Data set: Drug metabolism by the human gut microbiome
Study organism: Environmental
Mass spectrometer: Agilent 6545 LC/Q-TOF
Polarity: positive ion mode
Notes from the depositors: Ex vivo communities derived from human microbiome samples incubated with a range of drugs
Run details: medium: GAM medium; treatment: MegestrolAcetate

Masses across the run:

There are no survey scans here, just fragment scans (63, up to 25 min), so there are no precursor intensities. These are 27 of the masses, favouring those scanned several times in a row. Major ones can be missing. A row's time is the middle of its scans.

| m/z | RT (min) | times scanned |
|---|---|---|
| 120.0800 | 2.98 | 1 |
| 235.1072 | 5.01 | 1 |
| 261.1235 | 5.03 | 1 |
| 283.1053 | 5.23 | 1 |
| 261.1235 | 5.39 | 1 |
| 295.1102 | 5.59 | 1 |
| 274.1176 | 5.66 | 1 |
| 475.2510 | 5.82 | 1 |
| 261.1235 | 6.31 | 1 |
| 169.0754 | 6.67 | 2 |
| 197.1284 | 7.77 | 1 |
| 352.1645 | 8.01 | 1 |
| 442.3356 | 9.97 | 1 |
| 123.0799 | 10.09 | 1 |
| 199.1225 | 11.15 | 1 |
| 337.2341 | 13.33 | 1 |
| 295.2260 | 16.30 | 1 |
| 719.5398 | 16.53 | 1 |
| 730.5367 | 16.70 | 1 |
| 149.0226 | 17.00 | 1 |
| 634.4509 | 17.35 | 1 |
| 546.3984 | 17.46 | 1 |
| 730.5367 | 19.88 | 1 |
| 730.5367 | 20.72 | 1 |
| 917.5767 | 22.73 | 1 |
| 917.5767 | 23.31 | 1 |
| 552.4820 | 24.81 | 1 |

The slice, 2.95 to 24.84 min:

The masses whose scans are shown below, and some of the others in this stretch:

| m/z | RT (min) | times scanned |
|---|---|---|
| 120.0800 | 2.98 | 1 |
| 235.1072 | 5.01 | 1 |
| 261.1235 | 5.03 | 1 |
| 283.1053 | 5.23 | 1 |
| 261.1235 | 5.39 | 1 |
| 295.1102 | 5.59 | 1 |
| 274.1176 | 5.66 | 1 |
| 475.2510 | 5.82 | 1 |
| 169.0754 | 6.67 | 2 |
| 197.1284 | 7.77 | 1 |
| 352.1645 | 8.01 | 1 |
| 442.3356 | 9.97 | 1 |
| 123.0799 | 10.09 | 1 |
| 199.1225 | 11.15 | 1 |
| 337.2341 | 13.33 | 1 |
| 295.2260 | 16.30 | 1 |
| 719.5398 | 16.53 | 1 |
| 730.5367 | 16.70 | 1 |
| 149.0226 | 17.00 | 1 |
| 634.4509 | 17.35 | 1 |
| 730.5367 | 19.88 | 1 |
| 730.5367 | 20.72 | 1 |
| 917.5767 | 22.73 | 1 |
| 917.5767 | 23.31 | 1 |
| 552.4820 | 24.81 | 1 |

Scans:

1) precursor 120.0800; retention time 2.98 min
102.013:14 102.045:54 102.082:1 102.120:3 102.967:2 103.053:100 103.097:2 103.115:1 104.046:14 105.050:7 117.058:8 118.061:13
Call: Ion formula probably C8H10N+. Estimated probability 0.59.
Peaks:
m/z 103.053 C8H7+ (loss of NH3)

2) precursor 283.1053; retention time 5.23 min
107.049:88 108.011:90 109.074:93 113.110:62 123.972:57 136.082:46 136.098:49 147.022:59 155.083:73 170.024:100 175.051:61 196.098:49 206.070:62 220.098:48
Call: [M+Na]+ of C14H16N2O3; probably cyclo(tyrosyl-prolyl), O=C1NC(Cc2ccc(O)cc2)C(=O)N2CCCC12 or a near isomer. Estimated probability 0.78. Class: Carboxylic acids and derivatives. This ion alone may not settle the call.
Peaks:
m/z 107.049 C7H7O+ (loss of C7H9N2NaO2)
m/z 109.074 C4H10N2Na+ (loss of C10H6O3)
m/z 196.098 C10H14NO3+ (loss of C4H2NNa)
m/z 220.098 C12H14NO3+ (loss of C2H2NNa)

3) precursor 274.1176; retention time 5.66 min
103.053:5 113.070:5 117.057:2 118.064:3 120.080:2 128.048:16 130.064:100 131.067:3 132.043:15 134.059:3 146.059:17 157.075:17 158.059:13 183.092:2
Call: [M+H]+ of C14H15N3O3; a weak lead is CC1NC(=O)C2CC3(O)c4ccccc4NC3N2C1=O or something close to it. Estimated probability 0.52. Class: Indoles and derivatives.
Structure candidates for C14H15N3O3 [M+H]+, most likely first:
CC1NC(=O)C2CC3(O)c4ccccc4NC3N2C1=O, p=0.37
other, p=0.63
Peaks:
m/z 103.053 C8H7+ (loss of C6H9N3O3)
m/z 113.070 C5H9N2O+ (loss of C9H7NO2)
m/z 128.048 C9H6N+ (loss of C5H10N2O3)
m/z 130.064 C9H8N+ (loss of C5H8N2O3)
m/z 132.043 C8H6NO+ (loss of C6H10N2O2)
m/z 146.059 C9H8NO+ (loss of C5H8N2O2)
m/z 157.075 C10H9N2+ (loss of C4H7NO3)
m/z 158.059 C10H8NO+ (loss of C4H8N2O2)

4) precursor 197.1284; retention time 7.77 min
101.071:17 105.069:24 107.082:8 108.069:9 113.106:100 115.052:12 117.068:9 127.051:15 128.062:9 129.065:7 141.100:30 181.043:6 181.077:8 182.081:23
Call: Likely formula C10H16N2O2 ([M+H]+, ion C10H17N2O2+). Estimated probability 0.84.
Peaks:
m/z 101.071 C4H9N2O+ (loss of C6H8O)
m/z 105.069 C8H9+ (loss of C2H8N2O2)
m/z 107.082 C3H11N2O2+ (loss of C7H6)
m/z 113.106 C6H13N2+ (loss of C4H4O2)
m/z 117.068 C9H9+
m/z 129.065 C5H9N2O2+ (loss of C5H8)

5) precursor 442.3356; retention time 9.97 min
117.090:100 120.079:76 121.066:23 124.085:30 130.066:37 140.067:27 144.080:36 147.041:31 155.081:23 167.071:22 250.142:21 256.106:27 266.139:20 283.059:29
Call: By mass alone: 130.066 C9H8N+. Commonly read as 130.066 (indole methylene), though other structures fit. No formula scored well. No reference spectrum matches.

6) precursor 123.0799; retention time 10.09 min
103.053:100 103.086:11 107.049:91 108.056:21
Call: Likely formula C8H10O ([M+H]+, ion C8H11O+). Estimated probability 0.89.
Structure candidates for C8H10O [M+H]+, most likely first:
3,4-Xylenol, Cc1ccc(O)cc1C, p=0.31
other, p=0.69
Peaks:
m/z 107.049 C7H7O+ (loss of CH4)

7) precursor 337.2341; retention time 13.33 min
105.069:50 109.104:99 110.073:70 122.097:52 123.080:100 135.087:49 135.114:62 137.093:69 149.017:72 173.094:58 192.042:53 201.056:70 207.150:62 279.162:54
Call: By mass alone: 122.097 C8H12N+. No formula scored well. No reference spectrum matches.

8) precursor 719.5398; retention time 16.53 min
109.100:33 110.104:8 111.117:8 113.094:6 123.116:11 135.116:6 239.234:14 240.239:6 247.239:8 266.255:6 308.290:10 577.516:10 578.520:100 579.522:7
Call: Ion formula probably C39H77NO8P+. The selected precursor is its M+1 isotope peak. Estimated probability 0.65.

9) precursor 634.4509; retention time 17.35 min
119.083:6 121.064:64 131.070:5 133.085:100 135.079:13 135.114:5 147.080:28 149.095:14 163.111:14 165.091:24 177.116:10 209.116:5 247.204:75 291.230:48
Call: Tentatively Nonoxynol-9, CCCCCCCCCc1ccc(OCCOCCOCCOCCOCCOCCOCCOCCOCCO)cc1 (C33H60O10, [M+NH4]+). Estimated probability 0.51.
Structure candidates for C33H60O10 [M+NH4]+, most likely first:
Nonoxynol-9, CCCCCCCCCc1ccc(OCCOCCOCCOCCOCCOCCOCCOCCOCCO)cc1, p=0.51
CCC(C)CCC(CC)c1ccc(OCCOCCOCCOCCOCCOCCOCCOCCOCCO)cc1, p=0.07
CCC(C)CC(C)(CC)c1ccc(OCCOCCOCCOCCOCCOCCOCCOCCOCCO)cc1, p=0.06
CCCCCCC(C)(C)c1ccc(OCCOCCOCCOCCOCCOCCOCCOCCOCCO)cc1, p=0.05
other, p=0.31
Peaks:
m/z 121.064 C8H9O+
m/z 131.070 C6H11O3+
m/z 133.085 C6H13O3+
m/z 135.079 C9H11O+
m/z 147.080 C10H11O+
m/z 149.095 C10H13O+
m/z 163.111 C11H15O+
m/z 165.091 C10H13O2+
m/z 209.116 C12H17O3+
m/z 247.204 C17H27O+
m/z 291.230 C19H31O2+

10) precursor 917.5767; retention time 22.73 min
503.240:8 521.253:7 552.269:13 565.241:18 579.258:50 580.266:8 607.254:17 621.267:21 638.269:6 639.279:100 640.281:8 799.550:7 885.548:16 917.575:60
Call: Ion formula probably C56H77N4O7+. Estimated probability 0.56.
Structure candidates for C56H76N4O7 [M+H]+, most likely first:
C=Cc1c(C)c2cc3nc(c4c5nc(cc6[nH]c(cc1[nH]2)c(C)c6CC)C(C)=C5C(=O)OC4(OC)C(=O)OC)C(CCC(=O)OCC=C(C)CCCC(C)CCCC(C)CCCC(C)C)C3C, p=0.11
C=Cc1c2[nH]c(c1C)C=C1N=C(C(=C(O)C(=O)OC)C3=NC(=CC4=NC(=C2)C(C)=C4CC)C(C)=C3C(=O)OC)C(CCC(=O)OCC=C(C)CCCC(C)CCCC(C)CCCC(C)C)C1C, p=0.05
other, p=0.84
Peaks:
m/z 565.241 C33H33N4O5+
m/z 579.258 C34H35N4O5+
m/z 580.266 C36H38NO6+
m/z 607.254 C35H35N4O6+
m/z 621.267 C36H37N4O6+
m/z 639.279 C36H39N4O7+
m/z 885.548 C55H73N4O6+ (loss of CH4O)
m/z 917.575 C56H77N4O7+ (precursor)

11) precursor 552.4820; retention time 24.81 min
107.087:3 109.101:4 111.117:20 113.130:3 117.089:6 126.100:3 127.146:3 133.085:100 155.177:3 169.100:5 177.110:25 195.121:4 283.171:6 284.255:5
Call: [M+NH4]+ of C30H62O7; a weak lead is CCCCCCCCCCCCCCCCCCOCCOCCOCCOCCOCCOCCO or something close to it. Estimated probability 0.53.
Peaks:
m/z 111.117 C8H15+
m/z 169.100 C13H13+

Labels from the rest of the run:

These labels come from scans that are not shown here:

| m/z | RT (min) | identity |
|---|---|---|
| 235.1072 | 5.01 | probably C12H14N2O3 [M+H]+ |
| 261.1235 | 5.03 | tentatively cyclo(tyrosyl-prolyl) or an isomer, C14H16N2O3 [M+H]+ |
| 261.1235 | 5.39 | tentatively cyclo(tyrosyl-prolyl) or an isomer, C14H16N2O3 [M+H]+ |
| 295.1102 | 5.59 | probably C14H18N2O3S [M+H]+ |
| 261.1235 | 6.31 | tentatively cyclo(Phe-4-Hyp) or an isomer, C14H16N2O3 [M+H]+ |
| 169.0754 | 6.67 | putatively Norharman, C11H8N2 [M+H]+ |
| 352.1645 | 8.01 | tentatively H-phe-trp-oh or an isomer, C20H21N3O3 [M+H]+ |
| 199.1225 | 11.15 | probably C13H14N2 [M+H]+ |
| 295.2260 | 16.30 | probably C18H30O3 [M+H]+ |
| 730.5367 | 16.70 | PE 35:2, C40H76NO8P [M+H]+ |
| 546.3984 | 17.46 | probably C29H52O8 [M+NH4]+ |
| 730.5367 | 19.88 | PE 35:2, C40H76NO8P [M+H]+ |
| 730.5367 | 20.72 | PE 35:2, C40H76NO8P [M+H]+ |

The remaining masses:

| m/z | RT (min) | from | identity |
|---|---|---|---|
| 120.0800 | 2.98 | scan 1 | tentatively C8H10N+ |
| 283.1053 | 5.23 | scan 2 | likely cyclo(tyrosyl-prolyl) or an isomer, C14H16N2O3 [M+Na]+ |
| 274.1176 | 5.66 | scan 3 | tentatively CC1NC(=O)C2CC3(O)c4ccccc4NC3N2C1=O or an isomer, C14H15N3O3 [M+H]+ |
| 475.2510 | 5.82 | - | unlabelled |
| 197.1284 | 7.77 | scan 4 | probably C10H16N2O2 [M+H]+ |
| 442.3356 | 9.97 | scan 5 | unlabelled |
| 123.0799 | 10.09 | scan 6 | probably C8H10O [M+H]+ |
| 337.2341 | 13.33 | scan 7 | unlabelled |
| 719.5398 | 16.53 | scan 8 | perhaps an isotope peak of C39H77NO8P+ |
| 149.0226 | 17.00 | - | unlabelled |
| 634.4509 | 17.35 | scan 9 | tentatively Nonoxynol-9, C33H60O10 [M+NH4]+, usually a lab contaminant |
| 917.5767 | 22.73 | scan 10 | tentatively C56H77N4O7+ |
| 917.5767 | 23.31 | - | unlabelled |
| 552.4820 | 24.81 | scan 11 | tentatively CCCCCCCCCCCCCCCCCCOCCOCCOCCOCCOCCOCCO or an isomer, C30H62O7 [M+NH4]+, usually a lab contaminant |